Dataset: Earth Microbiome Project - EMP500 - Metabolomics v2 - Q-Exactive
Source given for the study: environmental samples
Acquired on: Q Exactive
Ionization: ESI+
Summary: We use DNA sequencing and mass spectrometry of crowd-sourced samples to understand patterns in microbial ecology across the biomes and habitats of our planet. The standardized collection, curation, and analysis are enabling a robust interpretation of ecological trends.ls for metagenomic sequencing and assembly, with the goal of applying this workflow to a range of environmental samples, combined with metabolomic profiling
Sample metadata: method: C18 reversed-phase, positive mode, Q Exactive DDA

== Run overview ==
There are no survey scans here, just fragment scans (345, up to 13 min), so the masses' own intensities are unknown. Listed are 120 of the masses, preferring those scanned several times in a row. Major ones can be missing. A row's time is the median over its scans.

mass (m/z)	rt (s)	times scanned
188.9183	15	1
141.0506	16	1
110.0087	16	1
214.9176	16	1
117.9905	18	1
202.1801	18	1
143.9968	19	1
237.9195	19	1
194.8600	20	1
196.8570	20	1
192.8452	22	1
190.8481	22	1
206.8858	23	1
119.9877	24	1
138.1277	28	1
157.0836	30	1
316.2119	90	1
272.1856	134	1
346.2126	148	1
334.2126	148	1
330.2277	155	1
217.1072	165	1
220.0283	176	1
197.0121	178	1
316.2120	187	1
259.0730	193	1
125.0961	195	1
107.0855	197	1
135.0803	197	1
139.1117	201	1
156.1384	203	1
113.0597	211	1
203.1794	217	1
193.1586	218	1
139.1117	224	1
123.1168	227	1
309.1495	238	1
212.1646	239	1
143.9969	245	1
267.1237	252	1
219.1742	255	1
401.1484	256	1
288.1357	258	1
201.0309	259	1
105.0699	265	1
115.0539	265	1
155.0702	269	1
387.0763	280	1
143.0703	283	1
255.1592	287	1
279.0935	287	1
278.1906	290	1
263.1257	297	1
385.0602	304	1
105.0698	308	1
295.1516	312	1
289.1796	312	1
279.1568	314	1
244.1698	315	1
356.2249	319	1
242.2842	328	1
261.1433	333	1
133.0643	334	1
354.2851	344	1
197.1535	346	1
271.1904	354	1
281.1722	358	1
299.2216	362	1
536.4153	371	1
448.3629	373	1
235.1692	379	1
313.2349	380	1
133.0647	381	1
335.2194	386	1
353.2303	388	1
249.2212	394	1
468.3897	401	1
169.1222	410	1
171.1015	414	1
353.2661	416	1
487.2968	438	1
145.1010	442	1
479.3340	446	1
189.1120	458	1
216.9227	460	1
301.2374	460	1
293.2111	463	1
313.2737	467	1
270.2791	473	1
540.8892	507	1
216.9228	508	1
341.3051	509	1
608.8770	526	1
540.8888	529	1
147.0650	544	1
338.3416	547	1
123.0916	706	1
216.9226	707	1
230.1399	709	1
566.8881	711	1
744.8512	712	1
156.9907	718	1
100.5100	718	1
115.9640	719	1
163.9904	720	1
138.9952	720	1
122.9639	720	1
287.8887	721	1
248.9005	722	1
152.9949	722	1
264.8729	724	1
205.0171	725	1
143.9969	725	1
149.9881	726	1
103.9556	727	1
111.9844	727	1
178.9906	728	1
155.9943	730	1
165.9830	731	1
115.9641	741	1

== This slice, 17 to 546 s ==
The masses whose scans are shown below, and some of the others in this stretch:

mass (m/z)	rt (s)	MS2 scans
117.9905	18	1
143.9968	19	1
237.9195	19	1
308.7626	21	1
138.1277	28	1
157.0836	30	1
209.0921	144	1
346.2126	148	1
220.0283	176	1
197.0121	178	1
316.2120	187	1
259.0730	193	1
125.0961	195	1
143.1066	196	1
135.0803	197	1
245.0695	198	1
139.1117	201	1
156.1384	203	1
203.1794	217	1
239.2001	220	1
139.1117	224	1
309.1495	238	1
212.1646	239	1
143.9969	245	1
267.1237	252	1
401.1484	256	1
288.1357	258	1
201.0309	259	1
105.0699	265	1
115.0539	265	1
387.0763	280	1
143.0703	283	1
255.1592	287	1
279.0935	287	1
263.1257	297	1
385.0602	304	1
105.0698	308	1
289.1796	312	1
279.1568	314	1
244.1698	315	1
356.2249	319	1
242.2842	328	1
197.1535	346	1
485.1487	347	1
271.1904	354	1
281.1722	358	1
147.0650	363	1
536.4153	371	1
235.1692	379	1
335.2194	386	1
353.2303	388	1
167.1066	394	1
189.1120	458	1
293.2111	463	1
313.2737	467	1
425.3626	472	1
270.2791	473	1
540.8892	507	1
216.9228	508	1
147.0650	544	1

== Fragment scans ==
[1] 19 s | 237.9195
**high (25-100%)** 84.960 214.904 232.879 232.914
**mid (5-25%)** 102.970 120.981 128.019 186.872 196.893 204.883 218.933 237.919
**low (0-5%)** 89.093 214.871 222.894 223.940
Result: Reads as inorganic or metal-containing ion.

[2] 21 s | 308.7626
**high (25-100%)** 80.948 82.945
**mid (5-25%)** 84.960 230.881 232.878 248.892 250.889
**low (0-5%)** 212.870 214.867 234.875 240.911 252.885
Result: Reads as inorganic or metal-containing ion.

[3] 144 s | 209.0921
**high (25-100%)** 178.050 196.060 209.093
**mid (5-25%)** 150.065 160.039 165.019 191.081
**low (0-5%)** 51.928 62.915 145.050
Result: Likely formula C10H12N2O3 ([M+H]+, ion C10H13N2O3+). Much of the strong signal is not assigned to this ion.

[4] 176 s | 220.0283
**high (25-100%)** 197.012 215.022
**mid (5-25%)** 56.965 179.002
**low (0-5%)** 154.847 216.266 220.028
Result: Reads as metal adduct ion.

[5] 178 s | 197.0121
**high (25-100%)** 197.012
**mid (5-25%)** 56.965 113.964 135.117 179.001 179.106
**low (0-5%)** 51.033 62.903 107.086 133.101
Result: Mass differences fit H2O to 179.001. No formula scored well. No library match.

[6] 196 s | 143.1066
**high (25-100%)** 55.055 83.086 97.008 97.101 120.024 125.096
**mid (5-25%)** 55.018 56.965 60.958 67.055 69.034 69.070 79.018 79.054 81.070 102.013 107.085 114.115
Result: Likely formula C8H14O2 ([M+H]+, ion C8H15O2+). Class: Lactones.
Peak assignments:
  m/z 125.096 C8H13O+ loss of H2O
  m/z 107.085 C8H11+ loss of 2 H2O
  m/z 97.101 C7H13+ loss of CH2O2
  m/z 83.086 C6H11+ loss of C2H4O2
  m/z 81.070 C6H9+ loss of C2H6O2
  m/z 79.054 C6H7+
  m/z 69.070 C5H9+ loss of C3H6O2
  m/z 69.034 C4H5O+ loss of C4H10O
  m/z 67.055 C5H7+ loss of C3H8O2
  m/z 55.055 C4H7+ loss of C4H8O2
  m/z 55.018 C3H3O+ loss of C5H12O
Ranked candidates for C8H14O2 [M+H]+:
  CCCC1CCCC(=O)O1 31%
  Cyclohexylacetic acid, O=C(O)CC1CCCCC1 11%
  gamma-Octanolactone, CCCCC1CCC(=O)O1 5%
  4,7-dimethyloxepan-2-one, CC1CCC(C)OC(=O)C1 5%
  other 48%

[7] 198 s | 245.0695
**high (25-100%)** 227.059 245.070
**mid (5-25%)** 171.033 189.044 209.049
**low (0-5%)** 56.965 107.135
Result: Reads as metal adduct ion.

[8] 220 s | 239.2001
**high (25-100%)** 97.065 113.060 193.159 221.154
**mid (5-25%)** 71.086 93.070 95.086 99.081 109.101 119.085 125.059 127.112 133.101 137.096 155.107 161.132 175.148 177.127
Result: Tentative composition C15H27O2+.
Peak assignments:
  m/z 193.159 C13H21O+ loss of C2H6O
  m/z 177.127 C12H17O+
  m/z 175.148 C13H19+
  m/z 161.132 C12H17+
  m/z 155.107 C9H15O2+ loss of C6H12
  m/z 137.096 C9H13O+
  m/z 127.112 C8H15O+
  m/z 125.059 C7H9O2+
  m/z 119.085 C9H11+
  m/z 113.060 C6H9O2+
  m/z 109.101 C8H13+
  m/z 99.081 C6H11O+
  m/z 97.065 C6H9O+
  m/z 95.086 C7H11+
  m/z 93.070 C7H9+
  m/z 71.086 C5H11+

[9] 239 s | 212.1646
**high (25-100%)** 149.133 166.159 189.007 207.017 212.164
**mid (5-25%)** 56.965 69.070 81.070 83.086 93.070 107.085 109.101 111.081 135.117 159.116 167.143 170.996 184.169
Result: Tentative composition C12H22NO2+.

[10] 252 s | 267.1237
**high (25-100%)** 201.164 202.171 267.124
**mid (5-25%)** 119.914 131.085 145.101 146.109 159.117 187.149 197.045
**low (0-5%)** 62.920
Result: By mass alone: 159.117 C12H15+, 131.085 C10H11+. Formula candidates: C15H23S2+ 0.17. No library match.

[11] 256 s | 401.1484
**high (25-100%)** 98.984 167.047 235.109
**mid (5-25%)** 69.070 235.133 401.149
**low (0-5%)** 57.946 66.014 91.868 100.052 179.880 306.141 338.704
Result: Tentatively CC1(C)COP(=O)(OCC(C)(C)COP2(=O)OCC(C)(C)CO2)OC1 or a related isomer (C15H30O8P2, [M+H]+).
Peak assignments:
  m/z 401.149 C15H31O8P2+ precursor
  m/z 235.133 C14H19O3+
  m/z 235.109 C10H20O4P+
  m/z 167.047 C5H12O4P+
  m/z 98.984 H4O4P+
  m/z 69.070 C5H9+
Ranked candidates for C15H30O8P2 [M+H]+:
  CC1(C)COP(=O)(OCC(C)(C)COP2(=O)OCC(C)(C)CO2)OC1 37%
  CC1(C)COP(=O)(OCCCCCOP2(=O)OCC(C)(C)CO2)OC1 (in silico) 5%
  other 58%

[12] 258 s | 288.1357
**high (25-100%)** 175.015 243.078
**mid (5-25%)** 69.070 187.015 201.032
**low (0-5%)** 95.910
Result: Mass differences fit C2H7N to 243.078. By mass alone: 69.070 C5H9+. Formula candidates: C13H23NO4P+ 0.13. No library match.

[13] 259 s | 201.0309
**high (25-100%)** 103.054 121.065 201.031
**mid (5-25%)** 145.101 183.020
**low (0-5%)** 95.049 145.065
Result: Mass differences fit H2O to 183.020, HPO3 to 121.065, H3PO4 to 103.054. Formula candidates: C8H10O4P+ 0.88. If right, neutral C8H9O4P, [M+H]+. Assuming C8H10O4P+: fragments: 183.020 C8H8O3P+, 121.065 C8H9O+, 103.054 C8H7+, 95.049 C6H7O+. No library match.

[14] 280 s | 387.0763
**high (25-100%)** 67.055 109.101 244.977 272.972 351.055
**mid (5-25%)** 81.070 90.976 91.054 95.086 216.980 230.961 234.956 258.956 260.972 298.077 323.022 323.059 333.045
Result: Tentative composition C18H21Cl2O5+.
Peak assignments:
  m/z 351.055 C18H17Cl2O3+ loss of 2 H2O
  m/z 333.045 C18H15Cl2O2+ loss of 3 H2O
  m/z 272.972 C11H7Cl2O4+
  m/z 260.972 C10H7Cl2O4+
  m/z 258.956 C10H5Cl2O4+
  m/z 244.977 C10H7Cl2O3+
  m/z 234.956 C8H5Cl2O4+
  m/z 230.961 C9H5Cl2O3+
  m/z 109.101 C8H13+
  m/z 95.086 C7H11+
  m/z 91.054 C7H7+
  m/z 81.070 C6H9+
  m/z 67.055 C5H7+

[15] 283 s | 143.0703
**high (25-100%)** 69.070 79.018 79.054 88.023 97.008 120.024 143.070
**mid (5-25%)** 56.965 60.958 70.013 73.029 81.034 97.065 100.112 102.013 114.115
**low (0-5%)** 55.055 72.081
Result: Likely formula C7H10O3 ([M+H]+, ion C7H11O3+). Much of the strong signal is not assigned to this ion.

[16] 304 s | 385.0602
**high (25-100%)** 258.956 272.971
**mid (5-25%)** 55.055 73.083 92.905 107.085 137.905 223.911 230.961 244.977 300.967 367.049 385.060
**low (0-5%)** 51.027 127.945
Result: Tentative composition C18H19Cl2O5+.
Peak assignments:
  m/z 385.060 C18H19Cl2O5+ precursor
  m/z 367.049 C18H17Cl2O4+ loss of H2O
  m/z 300.967 C12H7Cl2O5+ loss of C6H12
  m/z 272.971 C11H7Cl2O4+
  m/z 258.956 C10H5Cl2O4+
  m/z 244.977 C10H7Cl2O3+
  m/z 230.961 C9H5Cl2O3+
  m/z 107.085 C8H11+
  m/z 55.055 C4H7+

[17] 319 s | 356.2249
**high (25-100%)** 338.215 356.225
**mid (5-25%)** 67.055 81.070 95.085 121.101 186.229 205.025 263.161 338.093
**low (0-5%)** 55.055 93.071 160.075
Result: Tentative composition C19H34NO3S+.
Peak assignments:
  m/z 356.225 C19H34NO3S+ precursor
  m/z 338.215 C19H32NO2S+ loss of H2O
  m/z 160.075 C10H10NO+
  m/z 121.101 C9H13+
  m/z 95.085 C7H11+
  m/z 93.071 C7H9+
  m/z 81.070 C6H9+
  m/z 67.055 C5H7+
  m/z 55.055 C4H7+
Ranked candidates for C19H33NO3S [M+H]+:
  CCCCCCCCCCCC(=O)c1ccc(C(O)C(N)CO)s1 8%
  2-(3-isothiocyanatopropyl)-4-oxopentadecanoic acid, CCCCCCCCCCCC(=O)CC(CCCN=C=S)C(=O)O 7%
  other 85%

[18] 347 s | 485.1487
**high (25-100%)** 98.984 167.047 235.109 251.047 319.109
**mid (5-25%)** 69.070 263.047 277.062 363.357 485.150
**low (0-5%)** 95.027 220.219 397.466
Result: Tentative composition C22H31O8P2+.
Peak assignments:
  m/z 485.150 C22H31O8P2+ precursor
  m/z 319.109 C17H20O4P+
  m/z 277.062 C14H14O4P+
  m/z 263.047 C13H12O4P+
  m/z 251.047 C12H12O4P+
  m/z 235.109 C10H20O4P+
  m/z 167.047 C5H12O4P+
  m/z 98.984 H4O4P+
  m/z 69.070 C5H9+
Ranked candidates for C22H30O8P2 [M+H]+:
  CC1(C)COP(=O)(OCC(C)(C)COP(=O)(Oc2ccccc2)Oc2ccccc2)OC1 (in silico) 19%
  other 81%

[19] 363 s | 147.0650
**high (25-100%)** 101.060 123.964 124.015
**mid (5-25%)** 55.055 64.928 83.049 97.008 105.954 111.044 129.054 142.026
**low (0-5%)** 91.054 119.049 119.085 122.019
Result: The ion is C6H11O4+. A better scan would help confirm this. Much of the strong signal is not assigned to this ion.

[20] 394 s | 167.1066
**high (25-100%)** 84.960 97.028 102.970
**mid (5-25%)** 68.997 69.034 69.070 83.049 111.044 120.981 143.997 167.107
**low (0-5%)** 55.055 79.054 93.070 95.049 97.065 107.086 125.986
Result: The ion is C10H15O2+. Much of the strong signal is not assigned to this ion.

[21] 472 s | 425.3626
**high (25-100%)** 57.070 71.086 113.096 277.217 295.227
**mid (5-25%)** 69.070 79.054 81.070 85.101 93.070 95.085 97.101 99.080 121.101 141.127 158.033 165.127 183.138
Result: Likely formula C26H48O4 ([M+H]+, ion C26H49O4+).
Peak assignments:
  m/z 295.227 C18H31O3+
  m/z 183.138 C11H19O2+
  m/z 165.127 C11H17O+
  m/z 141.127 C9H17O+
  m/z 121.101 C9H13+
  m/z 113.096 C7H13O+
  m/z 99.080 C6H11O+
  m/z 97.101 C7H13+
  m/z 95.085 C7H11+
  m/z 93.070 C7H9+
  m/z 85.101 C6H13+
  m/z 81.070 C6H9+
  m/z 79.054 C6H7+
  m/z 71.086 C5H11+
  m/z 69.070 C5H9+
  m/z 57.070 C4H9+

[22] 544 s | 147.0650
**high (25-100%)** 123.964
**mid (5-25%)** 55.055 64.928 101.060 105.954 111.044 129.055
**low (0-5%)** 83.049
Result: The ion is C6H11O4+. Much of the strong signal is not assigned to this ion.

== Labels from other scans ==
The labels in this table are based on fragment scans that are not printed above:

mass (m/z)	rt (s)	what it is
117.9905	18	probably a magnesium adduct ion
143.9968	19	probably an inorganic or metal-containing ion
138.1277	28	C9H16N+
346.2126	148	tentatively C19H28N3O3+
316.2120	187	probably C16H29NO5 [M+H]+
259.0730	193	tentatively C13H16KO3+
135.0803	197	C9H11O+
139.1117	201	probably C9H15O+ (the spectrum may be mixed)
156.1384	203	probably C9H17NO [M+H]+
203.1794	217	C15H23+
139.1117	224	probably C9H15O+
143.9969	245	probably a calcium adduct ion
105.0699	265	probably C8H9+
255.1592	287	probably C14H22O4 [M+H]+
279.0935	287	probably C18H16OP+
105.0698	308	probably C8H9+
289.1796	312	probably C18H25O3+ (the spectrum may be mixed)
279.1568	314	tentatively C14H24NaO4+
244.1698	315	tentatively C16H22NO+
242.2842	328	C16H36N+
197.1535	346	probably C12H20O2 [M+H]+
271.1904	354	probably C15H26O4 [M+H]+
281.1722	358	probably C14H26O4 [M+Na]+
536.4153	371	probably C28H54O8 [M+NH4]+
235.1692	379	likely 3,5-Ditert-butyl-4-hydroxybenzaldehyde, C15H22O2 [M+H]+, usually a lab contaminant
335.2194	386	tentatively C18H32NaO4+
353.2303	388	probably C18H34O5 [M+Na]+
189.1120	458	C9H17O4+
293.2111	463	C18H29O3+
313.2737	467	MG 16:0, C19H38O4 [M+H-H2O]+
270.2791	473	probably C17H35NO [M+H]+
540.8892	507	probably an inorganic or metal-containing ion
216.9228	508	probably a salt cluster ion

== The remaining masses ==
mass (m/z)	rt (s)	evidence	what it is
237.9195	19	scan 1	probably an inorganic or metal-containing ion
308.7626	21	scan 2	probably an inorganic or metal-containing ion
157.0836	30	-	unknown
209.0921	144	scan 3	probably C10H12N2O3 [M+H]+ (the spectrum may be mixed)
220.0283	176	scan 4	probably a metal adduct ion
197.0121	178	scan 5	unknown
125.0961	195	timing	probably [M+H-H2O]+ of the molecule that gives 143.1066 (C8H14O2)
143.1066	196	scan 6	probably C8H14O2 [M+H]+
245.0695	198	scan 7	probably a metal adduct ion
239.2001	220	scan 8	tentatively C15H27O2+
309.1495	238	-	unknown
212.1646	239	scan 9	tentatively C12H22NO2+
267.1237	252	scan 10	unknown
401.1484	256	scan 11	tentatively CC1(C)COP(=O)(OCC(C)(C)COP2(=O)OCC(C)(C)CO2)OC1 or an isomer, C15H30O8P2 [M+H]+, usually a lab contaminant
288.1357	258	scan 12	unknown
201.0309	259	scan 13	unknown
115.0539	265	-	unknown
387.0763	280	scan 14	tentatively C18H21Cl2O5+
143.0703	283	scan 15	probably C7H10O3 [M+H]+ (the spectrum may be mixed)
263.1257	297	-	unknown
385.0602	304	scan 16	tentatively C18H19Cl2O5+
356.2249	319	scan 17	tentatively C19H34NO3S+
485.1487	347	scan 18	tentatively C22H31O8P2+
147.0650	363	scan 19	probably C6H11O4+ (the spectrum may be mixed)
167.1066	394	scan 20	probably C10H15O2+ (the spectrum may be mixed)
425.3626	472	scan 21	probably C26H48O4 [M+H]+
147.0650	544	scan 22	probably C6H11O4+ (the spectrum may be mixed)

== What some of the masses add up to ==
- At 196 s, 2 masses probably come from one molecule, C8H14O2: 143.1066 [M+H]+ and 125.0961 [M+H-H2O]+.